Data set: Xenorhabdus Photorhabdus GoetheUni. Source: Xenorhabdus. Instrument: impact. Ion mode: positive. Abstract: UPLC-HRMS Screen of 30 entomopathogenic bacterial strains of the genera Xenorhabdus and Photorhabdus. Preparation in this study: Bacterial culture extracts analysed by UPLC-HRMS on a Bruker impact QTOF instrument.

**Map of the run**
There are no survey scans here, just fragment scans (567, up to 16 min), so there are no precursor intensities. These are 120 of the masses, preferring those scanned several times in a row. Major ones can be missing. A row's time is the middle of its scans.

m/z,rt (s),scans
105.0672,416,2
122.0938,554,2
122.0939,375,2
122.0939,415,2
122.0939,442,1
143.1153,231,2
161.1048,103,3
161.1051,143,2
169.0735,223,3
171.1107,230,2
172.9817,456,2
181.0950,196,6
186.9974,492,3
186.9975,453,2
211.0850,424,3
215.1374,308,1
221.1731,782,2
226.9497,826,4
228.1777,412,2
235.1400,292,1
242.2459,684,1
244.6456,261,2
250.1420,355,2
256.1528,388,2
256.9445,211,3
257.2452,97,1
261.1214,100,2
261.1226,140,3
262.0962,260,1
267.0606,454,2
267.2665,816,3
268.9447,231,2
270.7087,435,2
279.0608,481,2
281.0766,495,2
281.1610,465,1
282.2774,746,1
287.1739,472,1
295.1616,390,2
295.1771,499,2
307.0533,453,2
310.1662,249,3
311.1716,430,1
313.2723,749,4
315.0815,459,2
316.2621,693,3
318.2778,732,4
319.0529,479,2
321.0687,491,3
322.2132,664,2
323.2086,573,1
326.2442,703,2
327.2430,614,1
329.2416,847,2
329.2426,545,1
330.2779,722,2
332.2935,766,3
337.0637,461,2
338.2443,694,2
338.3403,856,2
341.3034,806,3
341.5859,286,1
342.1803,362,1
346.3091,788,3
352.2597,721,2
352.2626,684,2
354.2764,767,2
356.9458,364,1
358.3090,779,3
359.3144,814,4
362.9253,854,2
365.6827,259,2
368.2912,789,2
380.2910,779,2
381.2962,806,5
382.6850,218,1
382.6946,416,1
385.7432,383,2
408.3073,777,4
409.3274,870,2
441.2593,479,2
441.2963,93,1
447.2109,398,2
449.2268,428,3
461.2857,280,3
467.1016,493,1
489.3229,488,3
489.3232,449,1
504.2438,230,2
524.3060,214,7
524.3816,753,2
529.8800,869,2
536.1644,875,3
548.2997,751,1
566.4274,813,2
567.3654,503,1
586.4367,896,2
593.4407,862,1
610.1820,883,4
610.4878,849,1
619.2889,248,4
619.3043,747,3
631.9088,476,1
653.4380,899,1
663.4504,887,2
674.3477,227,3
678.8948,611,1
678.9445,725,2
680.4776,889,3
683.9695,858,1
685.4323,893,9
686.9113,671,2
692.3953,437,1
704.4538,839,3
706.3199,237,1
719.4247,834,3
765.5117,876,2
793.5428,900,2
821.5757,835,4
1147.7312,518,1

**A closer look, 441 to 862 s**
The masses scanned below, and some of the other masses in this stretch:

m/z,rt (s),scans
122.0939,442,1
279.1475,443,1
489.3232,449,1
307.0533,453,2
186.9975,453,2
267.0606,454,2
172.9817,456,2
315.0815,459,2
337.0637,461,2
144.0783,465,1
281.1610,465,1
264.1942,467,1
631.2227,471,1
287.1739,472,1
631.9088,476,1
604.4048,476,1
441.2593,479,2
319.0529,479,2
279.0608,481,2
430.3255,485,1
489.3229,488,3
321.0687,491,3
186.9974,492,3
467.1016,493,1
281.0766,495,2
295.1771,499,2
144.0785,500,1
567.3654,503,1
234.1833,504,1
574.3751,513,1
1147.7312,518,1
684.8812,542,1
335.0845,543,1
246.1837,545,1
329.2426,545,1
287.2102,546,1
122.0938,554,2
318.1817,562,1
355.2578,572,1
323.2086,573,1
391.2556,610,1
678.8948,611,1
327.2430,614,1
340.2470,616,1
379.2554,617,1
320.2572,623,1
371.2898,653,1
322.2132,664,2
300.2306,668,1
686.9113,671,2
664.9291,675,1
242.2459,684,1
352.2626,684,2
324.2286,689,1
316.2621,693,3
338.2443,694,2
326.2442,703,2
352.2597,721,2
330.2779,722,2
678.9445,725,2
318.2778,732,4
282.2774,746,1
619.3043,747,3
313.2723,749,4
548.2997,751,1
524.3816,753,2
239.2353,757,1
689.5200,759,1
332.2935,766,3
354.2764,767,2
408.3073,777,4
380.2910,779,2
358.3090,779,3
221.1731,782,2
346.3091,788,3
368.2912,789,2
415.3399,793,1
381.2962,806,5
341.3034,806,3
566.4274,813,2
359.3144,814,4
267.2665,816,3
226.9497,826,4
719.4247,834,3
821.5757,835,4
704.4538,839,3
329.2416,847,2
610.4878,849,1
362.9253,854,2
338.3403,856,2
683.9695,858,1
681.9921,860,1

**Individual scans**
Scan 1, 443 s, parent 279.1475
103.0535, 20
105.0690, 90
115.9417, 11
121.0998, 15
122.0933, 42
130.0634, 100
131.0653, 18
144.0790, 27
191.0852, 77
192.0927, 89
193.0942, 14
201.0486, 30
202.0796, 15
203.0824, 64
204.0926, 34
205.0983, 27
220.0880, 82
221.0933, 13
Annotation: Ion C18H19N2O+, likely [M+H]+ of C18H18N2O; structure open.
Structure candidates for C18H18N2O [M+H]+, most likely first: 2-(1H-indol-3-yl)-N-(2-phenylethyl)acetamide, O=C(Cc1c[nH]c2ccccc12)NCCc1ccccc1 (in silico) (0.16) | none of these (0.84)
Assigned peaks: m/z 103.0535 C8H7+ loss of C10H12N2O | m/z 105.0690 C8H9+ loss of C10H10N2O | m/z 121.0998 C9H13+ loss of C9H6N2O | m/z 130.0634 C9H8N+ loss of C9H11NO | m/z 144.0790 C10H10N+ loss of C8H9NO | m/z 191.0852 C15H11+ loss of C3H8N2O | m/z 203.0824 C16H11+ loss of C2H8N2O | m/z 205.0983 C16H13+ loss of C2H6N2O

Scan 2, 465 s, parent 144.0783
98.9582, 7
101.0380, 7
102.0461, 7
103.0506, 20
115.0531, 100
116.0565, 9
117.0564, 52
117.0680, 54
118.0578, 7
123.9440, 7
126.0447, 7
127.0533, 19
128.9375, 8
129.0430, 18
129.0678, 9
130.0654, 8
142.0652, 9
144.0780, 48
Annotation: Composition C10H10N+; not identified further.
Assigned peaks: m/z 101.0380 C8H5+ loss of C2H5N | m/z 115.0531 C9H7+ loss of CH3N | m/z 117.0680 C9H9+ loss of HCN | m/z 127.0533 C10H7+ loss of NH3 | m/z 130.0654 C9H8N+ loss of CH2 | m/z 144.0780 precursor

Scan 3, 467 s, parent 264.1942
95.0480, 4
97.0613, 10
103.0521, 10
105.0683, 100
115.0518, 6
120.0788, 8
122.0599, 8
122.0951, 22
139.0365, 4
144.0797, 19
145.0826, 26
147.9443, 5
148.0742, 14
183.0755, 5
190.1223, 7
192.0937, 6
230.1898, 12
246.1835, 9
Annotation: Ion formula probably C16H26NO2+.
Assigned peaks: m/z 95.0480 C6H7O+ loss of C10H19NO | m/z 103.0521 C8H7+ loss of C8H19NO2 | m/z 105.0683 C8H9+ loss of C8H17NO2 | m/z 115.0518 C9H7+ | m/z 120.0788 C8H10N+ loss of C8H16O2 | m/z 122.0599 C7H8NO+ loss of C9H18O | m/z 122.0951 C8H12N+ loss of C8H14O2 | m/z 144.0797 C10H10N+ | m/z 148.0742 C9H10NO+ loss of C7H16O | m/z 190.1223 C12H16NO+ loss of C4H10O | m/z 246.1835 C16H24NO+ loss of H2O

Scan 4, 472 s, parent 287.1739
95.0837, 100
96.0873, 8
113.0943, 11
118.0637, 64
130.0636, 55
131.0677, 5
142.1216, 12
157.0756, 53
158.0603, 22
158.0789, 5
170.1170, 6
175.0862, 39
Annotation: Ion C17H23N2O2+, likely [M+H]+ of C17H22N2O2; structure open. Likely class: Indoles and derivatives.
Assigned peaks: m/z 95.0837 C7H11+ loss of C10H12N2O2 | m/z 113.0943 C7H13O+ loss of C10H10N2O | m/z 118.0637 C8H8N+ loss of C9H15NO2 | m/z 130.0636 C9H8N+ loss of C8H15NO2 | m/z 142.1216 C8H16NO+ loss of C9H7NO | m/z 157.0756 C10H9N2+ loss of C7H14O2 | m/z 158.0603 C10H8NO+ loss of C7H15NO | m/z 170.1170 C9H16NO2+ loss of C8H7N | m/z 175.0862 C10H11N2O+ loss of C7H12O

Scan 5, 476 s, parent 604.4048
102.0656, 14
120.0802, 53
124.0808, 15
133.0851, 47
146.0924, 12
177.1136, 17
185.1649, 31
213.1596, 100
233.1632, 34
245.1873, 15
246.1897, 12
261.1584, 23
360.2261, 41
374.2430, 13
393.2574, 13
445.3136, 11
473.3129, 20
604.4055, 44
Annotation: Ion C32H54N5O6+, likely [M+H]+ of C32H53N5O6; structure open.
Assigned peaks: m/z 102.0656 C3H8N3O+ | m/z 120.0802 C8H10N+ | m/z 185.1649 C10H21N2O+ | m/z 233.1632 C14H21N2O+ | m/z 245.1873 C17H25O+ | m/z 246.1897 C10H24N5O2+ | m/z 360.2261 C20H30N3O3+ | m/z 374.2430 C21H32N3O3+ | m/z 393.2574 C23H37O5+ | m/z 604.4055 precursor

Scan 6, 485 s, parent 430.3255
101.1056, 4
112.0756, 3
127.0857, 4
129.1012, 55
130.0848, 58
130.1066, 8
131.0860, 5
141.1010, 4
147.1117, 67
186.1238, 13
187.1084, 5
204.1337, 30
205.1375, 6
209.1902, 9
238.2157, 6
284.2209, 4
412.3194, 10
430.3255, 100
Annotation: Ion C22H44N3O5+, likely [M+H]+ of C22H43N3O5; structure open.
Structure candidates for C22H43N3O5 [M+H]+, most likely first: CCCCCCCCCCCC(O)CC(=O)NCC(=O)NC(CCCCN)C(=O)O (in silico) (0.22) | none of these (0.78)
Assigned peaks: m/z 101.1056 C5H13N2+ | m/z 112.0756 C6H10NO+ | m/z 127.0857 C6H11N2O+ | m/z 129.1012 C6H13N2O+ | m/z 130.0848 C6H12NO2+ | m/z 141.1010 C7H13N2O+ | m/z 147.1117 C6H15N2O2+ | m/z 209.1902 C14H25O+ | m/z 238.2157 C15H28NO+ loss of C7H16N2O4 | m/z 284.2209 C16H30NO3+ loss of C6H14N2O2 | m/z 430.3255 precursor

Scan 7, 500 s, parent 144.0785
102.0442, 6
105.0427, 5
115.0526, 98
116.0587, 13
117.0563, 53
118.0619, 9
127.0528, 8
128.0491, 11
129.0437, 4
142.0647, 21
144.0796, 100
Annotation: Composition C10H10N+; not identified further.
Assigned peaks: m/z 115.0526 C9H7+ loss of CH3N | m/z 127.0528 C10H7+ loss of NH3 | m/z 128.0491 C9H6N+ loss of CH4 | m/z 144.0796 precursor

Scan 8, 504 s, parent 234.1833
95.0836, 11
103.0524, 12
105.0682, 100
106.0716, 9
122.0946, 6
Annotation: Composition C15H24NO+; not identified further.
Assigned peaks: m/z 95.0836 C7H11+ loss of C8H13NO | m/z 103.0524 C8H7+ loss of C7H17NO | m/z 105.0682 C8H9+ loss of C7H15NO | m/z 122.0946 C8H12N+ loss of C7H12O

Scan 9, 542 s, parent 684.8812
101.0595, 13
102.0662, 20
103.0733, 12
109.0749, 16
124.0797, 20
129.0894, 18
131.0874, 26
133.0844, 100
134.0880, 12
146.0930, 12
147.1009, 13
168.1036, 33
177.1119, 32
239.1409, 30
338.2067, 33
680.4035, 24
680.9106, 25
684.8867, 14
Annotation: Formula: undetermined. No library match.

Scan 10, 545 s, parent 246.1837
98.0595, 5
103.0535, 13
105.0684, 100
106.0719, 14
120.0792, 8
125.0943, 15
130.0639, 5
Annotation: Composition C16H24NO+; not identified further. Likely class: Benzene and substituted derivatives.
Assigned peaks: m/z 98.0595 C5H8NO+ loss of C11H16 | m/z 103.0535 C8H7+ loss of C8H17NO | m/z 105.0684 C8H9+ loss of C8H15NO | m/z 120.0792 C8H10N+ loss of C8H14O | m/z 125.0943 C8H13O+ loss of C8H11N | m/z 130.0639 C9H8N+ loss of C7H16O

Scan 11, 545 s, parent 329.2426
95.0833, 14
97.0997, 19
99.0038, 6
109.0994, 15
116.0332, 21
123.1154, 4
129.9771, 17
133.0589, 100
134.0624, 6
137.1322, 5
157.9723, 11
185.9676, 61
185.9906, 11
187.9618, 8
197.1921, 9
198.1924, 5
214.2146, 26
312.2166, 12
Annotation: Ion C17H33N2O4+, likely [M+H]+ of C17H32N2O4; structure open. Likely class: Carboxylic acids and derivatives.
Assigned peaks: m/z 95.0833 C7H11+ | m/z 97.0997 C7H13+ | m/z 109.0994 C8H13+ | m/z 116.0332 C4H6NO3+ | m/z 123.1154 C9H15+ | m/z 133.0589 C4H9N2O3+ loss of C13H24O | m/z 137.1322 C10H17+ loss of C7H16N2O4 | m/z 214.2146 C13H28NO+ loss of C4H5NO3 | m/z 312.2166 C17H30NO4+ loss of NH3

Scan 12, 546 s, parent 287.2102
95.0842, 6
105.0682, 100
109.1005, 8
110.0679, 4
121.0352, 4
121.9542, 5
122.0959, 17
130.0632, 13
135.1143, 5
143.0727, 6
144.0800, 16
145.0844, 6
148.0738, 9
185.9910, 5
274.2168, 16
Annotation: Ion C18H27N2O+, likely [M+H]+ of C18H26N2O; structure open. A better scan would help confirm this.
Assigned peaks: m/z 95.0842 C7H11+ loss of C11H16N2O | m/z 105.0682 C8H9+ loss of C10H18N2O | m/z 109.1005 C8H13+ loss of C10H14N2O | m/z 122.0959 C8H12N+ loss of C10H15NO | m/z 130.0632 C9H8N+ loss of C9H19NO | m/z 135.1143 C10H15+ loss of C8H12N2O | m/z 144.0800 C10H10N+ loss of C8H17NO | m/z 148.0738 C9H10NO+ loss of C9H17N

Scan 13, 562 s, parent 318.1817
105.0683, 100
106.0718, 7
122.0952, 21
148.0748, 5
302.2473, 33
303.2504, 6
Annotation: Ion C20H25NNaO+, likely [M+Na]+ of C20H25NO; structure open. This ion alone may not settle the call.
Assigned peaks: m/z 105.0683 C8H9+ | m/z 122.0952 C8H12N+ loss of C12H13NaO | m/z 148.0748 C9H10NO+ loss of C11H15Na

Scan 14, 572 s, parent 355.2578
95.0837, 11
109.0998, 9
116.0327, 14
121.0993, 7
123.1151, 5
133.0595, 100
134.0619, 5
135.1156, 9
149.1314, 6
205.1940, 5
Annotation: Ion C19H35N2O4+, likely [M+H]+ of C19H34N2O4; structure open. Likely class: Carboxylic acids and derivatives.
Assigned peaks: m/z 95.0837 C7H11+ | m/z 109.0998 C8H13+ | m/z 116.0327 C4H6NO3+ | m/z 121.0993 C9H13+ | m/z 123.1151 C9H15+ | m/z 133.0595 C4H9N2O3+ | m/z 135.1156 C10H15+ | m/z 149.1314 C11H17+ | m/z 205.1940 C15H25+ loss of C4H10N2O4

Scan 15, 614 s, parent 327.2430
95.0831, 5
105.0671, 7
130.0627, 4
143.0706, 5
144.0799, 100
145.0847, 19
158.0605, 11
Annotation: Ion C21H31N2O+, likely [M+H]+ of C21H30N2O; structure open. Likely class: Indoles and derivatives.
Assigned peaks: m/z 95.0831 C7H11+ | m/z 105.0671 C8H9+ | m/z 130.0627 C9H8N+ loss of C12H23NO | m/z 144.0799 C10H10N+ loss of C11H21NO

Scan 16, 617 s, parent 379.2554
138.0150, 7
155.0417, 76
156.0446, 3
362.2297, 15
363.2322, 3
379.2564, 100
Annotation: Ion C19H36N2NaO4+, likely [M+Na]+ of C19H36N2O4; structure open. Likely class: Carboxylic acids and derivatives.
Structure candidates for C19H36N2O4 [M+Na]+, most likely first: 4-amino-4-oxo-2-(pentadecanoylamino)butanoic acid, CCCCCCCCCCCCCCC(=O)NC(CC(N)=O)C(=O)O (in silico) (0.09) | none of these (0.91)
Assigned peaks: m/z 138.0150 C4H5NNaO3+ | m/z 155.0417 C4H8N2NaO3+ | m/z 362.2297 C19H33NNaO4+ loss of NH3 | m/z 379.2564 precursor

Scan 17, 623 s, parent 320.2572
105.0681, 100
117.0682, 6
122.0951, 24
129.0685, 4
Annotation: Ion C20H34NO2+, likely [M+H]+ of C20H33NO2; structure open. Likely class: Fatty Acyls.
Assigned peaks: m/z 105.0681 C8H9+ | m/z 117.0682 C9H9+ | m/z 122.0951 C8H12N+ loss of C12H22O2 | m/z 129.0685 C10H9+

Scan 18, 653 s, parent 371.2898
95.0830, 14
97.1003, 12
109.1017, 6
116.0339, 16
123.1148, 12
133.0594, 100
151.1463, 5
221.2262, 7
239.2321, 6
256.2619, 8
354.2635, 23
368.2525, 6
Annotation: [M+H]+ of C20H38N2O4; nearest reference C(CCCCCCCCCCCCC)CC(=O)NC(CC(N)=O)C(=O)O, or a close isomer. The spectrum does not place double bonds or branches.
Assigned peaks: m/z 95.0830 C7H11+ | m/z 97.1003 C7H13+ | m/z 109.1017 C8H13+ | m/z 116.0339 C4H6NO3+ | m/z 123.1148 C9H15+ | m/z 133.0594 C4H9N2O3+ | m/z 151.1463 C11H19+ | m/z 221.2262 C16H29+ loss of C4H10N2O4 | m/z 239.2321 C16H31O+ loss of C4H8N2O3 | m/z 256.2619 C16H34NO+ loss of C4H5NO3 | m/z 354.2635 C20H36NO4+ loss of NH3

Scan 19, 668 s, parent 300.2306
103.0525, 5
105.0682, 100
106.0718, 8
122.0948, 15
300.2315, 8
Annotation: Ion C20H30NO+, likely [M+H]+ of C20H29NO; structure open.
Assigned peaks: m/z 103.0525 C8H7+ loss of C12H23NO | m/z 105.0682 C8H9+ loss of C12H21NO | m/z 122.0948 C8H12N+ loss of C12H18O | m/z 300.2315 precursor

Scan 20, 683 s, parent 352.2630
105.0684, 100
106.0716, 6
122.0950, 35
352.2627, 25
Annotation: Ion C24H34NO+, likely [M+H]+ of C24H33NO; structure open. Likely class: Fatty Acyls.
Structure candidates for C24H33NO [M+H]+, most likely first: O=C(CCCCCCCCCc1ccccc1)NCCc1ccccc1 (in silico) (0.11) | none of these (0.89)
Assigned peaks: m/z 105.0684 C8H9+ | m/z 122.0950 C8H12N+ | m/z 352.2627 precursor

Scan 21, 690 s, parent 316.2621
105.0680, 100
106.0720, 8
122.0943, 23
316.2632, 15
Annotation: Composition C21H34NO+; not identified further. Likely class: Fatty Acyls.
Assigned peaks: m/z 105.0680 C8H9+ | m/z 122.0943 C8H12N+ loss of C13H22O | m/z 316.2632 precursor

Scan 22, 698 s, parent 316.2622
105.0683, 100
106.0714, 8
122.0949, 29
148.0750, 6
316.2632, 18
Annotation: Composition C21H34NO+; not identified further. Likely class: Fatty Acyls.
Assigned peaks: m/z 105.0683 C8H9+ | m/z 122.0949 C8H12N+ loss of C13H22O | m/z 148.0750 C9H10NO+ loss of C12H24 | m/z 316.2632 precursor

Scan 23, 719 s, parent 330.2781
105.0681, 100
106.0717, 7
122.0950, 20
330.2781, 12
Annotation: Composition C22H36NO+; not identified further.
Assigned peaks: m/z 105.0681 C8H9+ | m/z 122.0950 C8H12N+ | m/z 330.2781 precursor

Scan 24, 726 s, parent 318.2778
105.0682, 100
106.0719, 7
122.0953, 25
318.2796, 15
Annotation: Composition C21H36NO+; not identified further. Likely class: Fatty Acyls.
Assigned peaks: m/z 105.0682 C8H9+ | m/z 122.0953 C8H12N+ loss of C13H24O | m/z 318.2796 precursor

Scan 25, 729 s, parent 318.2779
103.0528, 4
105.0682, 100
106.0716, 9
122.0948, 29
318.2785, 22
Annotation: Composition C21H36NO+; not identified further. Likely class: Fatty Acyls.
Assigned peaks: m/z 103.0528 C8H7+ | m/z 105.0682 C8H9+ | m/z 122.0948 C8H12N+ loss of C13H24O | m/z 318.2785 precursor

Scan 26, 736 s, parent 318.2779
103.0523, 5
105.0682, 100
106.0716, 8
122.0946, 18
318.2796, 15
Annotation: Composition C21H36NO+; not identified further. Likely class: Fatty Acyls.
Assigned peaks: m/z 103.0523 C8H7+ | m/z 105.0682 C8H9+ | m/z 122.0946 C8H12N+ loss of C13H24O | m/z 318.2796 precursor

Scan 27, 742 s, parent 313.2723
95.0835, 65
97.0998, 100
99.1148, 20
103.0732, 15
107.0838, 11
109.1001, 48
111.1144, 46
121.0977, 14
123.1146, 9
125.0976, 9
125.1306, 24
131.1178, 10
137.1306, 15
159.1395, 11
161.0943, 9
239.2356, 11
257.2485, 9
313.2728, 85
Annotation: Composition C19H37O3+; not identified further.
Assigned peaks: m/z 95.0835 C7H11+ | m/z 97.0998 C7H13+ | m/z 99.1148 C7H15+ | m/z 103.0732 C5H11O2+ | m/z 107.0838 C8H11+ | m/z 109.1001 C8H13+ | m/z 111.1144 C8H15+ | m/z 123.1146 C9H15+ loss of C10H22O3 | m/z 125.1306 C9H17+ loss of C10H20O3 | m/z 137.1306 C10H17+ loss of C9H20O3 | m/z 239.2356 C16H31O+ loss of C3H6O2 | m/z 313.2728 precursor

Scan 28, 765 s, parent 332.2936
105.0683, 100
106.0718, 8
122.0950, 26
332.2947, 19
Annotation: Composition C22H38NO+; not identified further. Likely class: Fatty Acyls.
Assigned peaks: m/z 105.0683 C8H9+ | m/z 122.0950 C8H12N+ | m/z 332.2947 precursor

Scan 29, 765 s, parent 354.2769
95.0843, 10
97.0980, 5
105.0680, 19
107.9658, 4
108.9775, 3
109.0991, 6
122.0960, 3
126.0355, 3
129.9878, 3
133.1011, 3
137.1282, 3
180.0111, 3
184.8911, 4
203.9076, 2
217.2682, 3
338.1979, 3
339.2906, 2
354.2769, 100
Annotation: Ion C22H37NNaO+, likely [M+Na]+ of C22H37NO; structure open. Likely class: Fatty Acyls. This ion alone may not settle the call.
Assigned peaks: m/z 95.0843 C7H11+ | m/z 122.0960 C8H12N+ | m/z 133.1011 C10H13+ | m/z 354.2769 precursor

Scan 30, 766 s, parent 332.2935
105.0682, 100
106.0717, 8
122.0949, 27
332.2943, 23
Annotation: Appears at about the same time as scan 29, and together they fit one molecule, C22H37NO, as [M+Na]+ there and [M+H]+ here. The ion is then C22H38NO+.
Assigned peaks: m/z 105.0682 C8H9+ | m/z 122.0949 C8H12N+ | m/z 332.2943 precursor

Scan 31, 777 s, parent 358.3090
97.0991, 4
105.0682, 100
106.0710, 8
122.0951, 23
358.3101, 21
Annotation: Ion C24H40NO+, likely [M+H]+ of C24H39NO; structure open.
Assigned peaks: m/z 97.0991 C7H13+ | m/z 105.0682 C8H9+ | m/z 122.0951 C8H12N+ | m/z 358.3101 precursor

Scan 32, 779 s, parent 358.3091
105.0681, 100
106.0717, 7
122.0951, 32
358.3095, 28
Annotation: Ion C24H40NO+, likely [M+H]+ of C24H39NO; structure open.
Assigned peaks: m/z 105.0681 C8H9+ | m/z 122.0951 C8H12N+ | m/z 358.3095 precursor

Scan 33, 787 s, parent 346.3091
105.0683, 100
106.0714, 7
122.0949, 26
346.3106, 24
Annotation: Ion C23H40NO+, likely [M+H]+ of C23H39NO; structure open. Likely class: Fatty Acyls.
Assigned peaks: m/z 105.0683 C8H9+ | m/z 122.0949 C8H12N+ | m/z 346.3106 precursor

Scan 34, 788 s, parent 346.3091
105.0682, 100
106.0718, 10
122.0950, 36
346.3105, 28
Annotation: Ion C23H40NO+, likely [M+H]+ of C23H39NO; structure open. Likely class: Fatty Acyls.
Structure candidates for C23H39NO [M+H]+, most likely first: N-(2-phenylethyl)pentadecanamide, CCCCCCCCCCCCCCC(=O)NCCc1ccccc1 (0.05) | none of these (0.95)
Assigned peaks: m/z 105.0682 C8H9+ | m/z 122.0950 C8H12N+ | m/z 346.3105 precursor

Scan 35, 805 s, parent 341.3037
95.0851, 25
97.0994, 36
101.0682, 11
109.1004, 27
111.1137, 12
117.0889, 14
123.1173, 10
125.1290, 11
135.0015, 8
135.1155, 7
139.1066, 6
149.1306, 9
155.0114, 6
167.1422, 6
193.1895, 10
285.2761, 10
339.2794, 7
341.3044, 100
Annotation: Composition C21H41O3+; not identified further.
Assigned peaks: m/z 95.0851 C7H11+ | m/z 97.0994 C7H13+ | m/z 109.1004 C8H13+ | m/z 117.0889 C6H13O2+ | m/z 123.1173 C9H15+ | m/z 135.1155 C10H15+ | m/z 149.1306 C11H17+ | m/z 167.1422 C11H19O+ loss of C10H22O2 | m/z 285.2761 C18H37O2+ loss of C3H4O | m/z 341.3044 precursor

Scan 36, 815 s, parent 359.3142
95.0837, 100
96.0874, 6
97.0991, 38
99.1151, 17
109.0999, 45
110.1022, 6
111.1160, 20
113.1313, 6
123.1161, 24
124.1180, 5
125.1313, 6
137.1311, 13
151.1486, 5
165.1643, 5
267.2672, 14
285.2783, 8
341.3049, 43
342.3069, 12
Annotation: [M+H]+ of MG 18:0, C21H42O4.
Assigned peaks: m/z 95.0837 C7H11+ | m/z 97.0991 C7H13+ | m/z 99.1151 C7H15+ | m/z 109.0999 C8H13+ | m/z 111.1160 C8H15+ | m/z 113.1313 C8H17+ | m/z 123.1161 C9H15+ | m/z 125.1313 C9H17+ | m/z 137.1311 C10H17+ | m/z 267.2672 C18H35O+ loss of C3H8O3 | m/z 285.2783 C18H37O2+ loss of C3H6O2 | m/z 341.3049 C21H41O3+ loss of H2O

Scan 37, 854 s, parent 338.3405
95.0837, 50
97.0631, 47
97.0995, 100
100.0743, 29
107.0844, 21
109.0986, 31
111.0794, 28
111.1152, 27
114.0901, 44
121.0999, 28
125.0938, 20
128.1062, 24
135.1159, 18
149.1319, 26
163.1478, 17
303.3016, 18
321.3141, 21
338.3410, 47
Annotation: Level 3: C22H43NO | [M+H]+ | FA 22:1 amide or isomer.
Assigned peaks: m/z 95.0837 C7H11+ | m/z 97.0995 C7H13+ | m/z 100.0743 C5H10NO+ | m/z 107.0844 C8H11+ | m/z 109.0986 C8H13+ | m/z 111.1152 C8H15+ | m/z 114.0901 C6H12NO+ | m/z 121.0999 C9H13+ | m/z 125.0938 C8H13O+ | m/z 128.1062 C7H14NO+ | m/z 135.1159 C10H15+ | m/z 149.1319 C11H17+ | m/z 163.1478 C12H19+ | m/z 303.3016 C22H39+ loss of H2O + NH3 | m/z 321.3141 C22H41O+ loss of NH3 | m/z 338.3410 precursor

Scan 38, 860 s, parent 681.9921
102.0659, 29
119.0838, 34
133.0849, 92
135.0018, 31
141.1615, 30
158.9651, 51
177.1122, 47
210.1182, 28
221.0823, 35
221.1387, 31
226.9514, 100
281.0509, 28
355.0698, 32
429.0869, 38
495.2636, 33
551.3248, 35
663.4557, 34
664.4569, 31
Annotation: Low-mass fragments fit 141.1615 C10H21+. Formula: undetermined. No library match.

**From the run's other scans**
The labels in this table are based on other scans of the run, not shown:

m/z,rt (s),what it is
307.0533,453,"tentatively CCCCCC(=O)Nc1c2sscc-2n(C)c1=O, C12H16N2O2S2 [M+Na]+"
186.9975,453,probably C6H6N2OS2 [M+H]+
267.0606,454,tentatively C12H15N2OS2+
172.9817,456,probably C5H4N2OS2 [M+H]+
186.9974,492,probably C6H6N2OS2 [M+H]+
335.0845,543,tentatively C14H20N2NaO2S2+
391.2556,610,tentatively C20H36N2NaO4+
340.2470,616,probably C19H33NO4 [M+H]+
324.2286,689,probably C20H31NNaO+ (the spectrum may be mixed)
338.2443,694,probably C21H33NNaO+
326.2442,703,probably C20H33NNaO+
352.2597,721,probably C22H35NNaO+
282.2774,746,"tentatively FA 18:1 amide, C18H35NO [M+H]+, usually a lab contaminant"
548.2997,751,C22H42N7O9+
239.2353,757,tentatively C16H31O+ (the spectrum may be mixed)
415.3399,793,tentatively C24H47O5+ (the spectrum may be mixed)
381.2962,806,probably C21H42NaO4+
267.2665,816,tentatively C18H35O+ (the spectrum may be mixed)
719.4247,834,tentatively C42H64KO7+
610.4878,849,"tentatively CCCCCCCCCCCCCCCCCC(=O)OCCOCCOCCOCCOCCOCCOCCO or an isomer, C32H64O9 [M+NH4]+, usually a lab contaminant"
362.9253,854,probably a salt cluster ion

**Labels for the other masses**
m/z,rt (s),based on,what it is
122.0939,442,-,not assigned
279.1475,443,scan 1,probably C18H18N2O [M+H]+
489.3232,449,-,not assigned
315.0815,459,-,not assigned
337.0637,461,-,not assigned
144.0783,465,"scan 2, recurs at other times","C10H10N+ (perhaps background, or a peak's tail)"
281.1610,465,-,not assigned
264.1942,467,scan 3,tentatively C16H26NO2+
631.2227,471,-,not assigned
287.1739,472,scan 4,probably C17H22N2O2 [M+H]+
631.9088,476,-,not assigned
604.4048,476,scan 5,probably C32H53N5O6 [M+H]+
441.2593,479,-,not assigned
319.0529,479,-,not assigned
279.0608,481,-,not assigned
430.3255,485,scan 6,probably C22H43N3O5 [M+H]+
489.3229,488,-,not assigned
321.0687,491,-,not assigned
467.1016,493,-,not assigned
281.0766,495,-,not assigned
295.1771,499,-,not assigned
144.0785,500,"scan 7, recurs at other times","C10H10N+ (perhaps background, or a peak's tail)"
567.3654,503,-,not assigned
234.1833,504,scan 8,C15H24NO+
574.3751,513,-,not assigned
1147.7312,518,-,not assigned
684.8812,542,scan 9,not assigned
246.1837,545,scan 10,C16H24NO+
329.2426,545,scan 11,probably C17H32N2O4 [M+H]+
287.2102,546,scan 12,probably C18H26N2O [M+H]+
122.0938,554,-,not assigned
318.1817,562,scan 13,probably C20H25NO [M+Na]+
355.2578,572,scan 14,probably C19H34N2O4 [M+H]+
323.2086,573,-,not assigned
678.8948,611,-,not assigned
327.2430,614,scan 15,probably C21H30N2O [M+H]+
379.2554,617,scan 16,probably C19H36N2O4 [M+Na]+
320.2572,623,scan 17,probably C20H33NO2 [M+H]+
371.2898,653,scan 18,"tentatively CCCCCCCCCCCCCCCC(=O)NC(CC(N)=O)C(=O)O or an isomer, C20H38N2O4 [M+H]+"
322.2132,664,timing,probably [M+Na]+ of the molecule that gives 300.2306 (C20H29NO)
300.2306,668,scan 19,probably C20H29NO [M+H]+
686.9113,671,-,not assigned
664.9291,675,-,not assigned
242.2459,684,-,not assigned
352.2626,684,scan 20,probably C24H33NO [M+H]+
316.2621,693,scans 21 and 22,C21H34NO+
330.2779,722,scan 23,C22H36NO+
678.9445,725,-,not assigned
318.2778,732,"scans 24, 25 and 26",C21H36NO+
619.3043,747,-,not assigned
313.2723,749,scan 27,C19H37O3+
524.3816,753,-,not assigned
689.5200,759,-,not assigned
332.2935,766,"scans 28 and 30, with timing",probably [M+H]+ of the molecule that gives 354.2764 (C22H37NO)
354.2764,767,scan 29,probably C22H37NO [M+Na]+
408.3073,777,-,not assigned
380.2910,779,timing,probably [M+Na]+ of the molecule that gives 358.3090 (C24H39NO)
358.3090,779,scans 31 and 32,probably C24H39NO [M+H]+
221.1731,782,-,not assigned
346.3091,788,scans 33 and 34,probably C23H39NO [M+H]+
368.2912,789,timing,probably [M+Na]+ of the molecule that gives 346.3091 (C23H39NO)
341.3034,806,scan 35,C21H41O3+
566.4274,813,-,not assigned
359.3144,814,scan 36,"MG 18:0, C21H42O4 [M+H]+"
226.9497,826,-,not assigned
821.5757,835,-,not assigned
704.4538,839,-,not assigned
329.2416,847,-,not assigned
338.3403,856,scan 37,"tentatively FA 22:1 amide or an isomer, C22H43NO [M+H]+, usually a lab contaminant"
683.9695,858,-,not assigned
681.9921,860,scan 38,not assigned

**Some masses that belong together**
- At 668 s, 2 masses probably come from one molecule, C20H29NO: 300.2306 [M+H]+ and 322.2132 [M+Na]+.
- At 767 s, 2 masses probably come from one molecule, C22H37NO: 354.2764 [M+Na]+ and 332.2935 [M+H]+.
- At 779 s, 2 masses probably come from one molecule, C24H39NO: 358.3090 [M+H]+ and 380.2910 [M+Na]+.
- At 788 s, 2 masses probably come from one molecule, C23H39NO: 346.3091 [M+H]+ and 368.2912 [M+Na]+.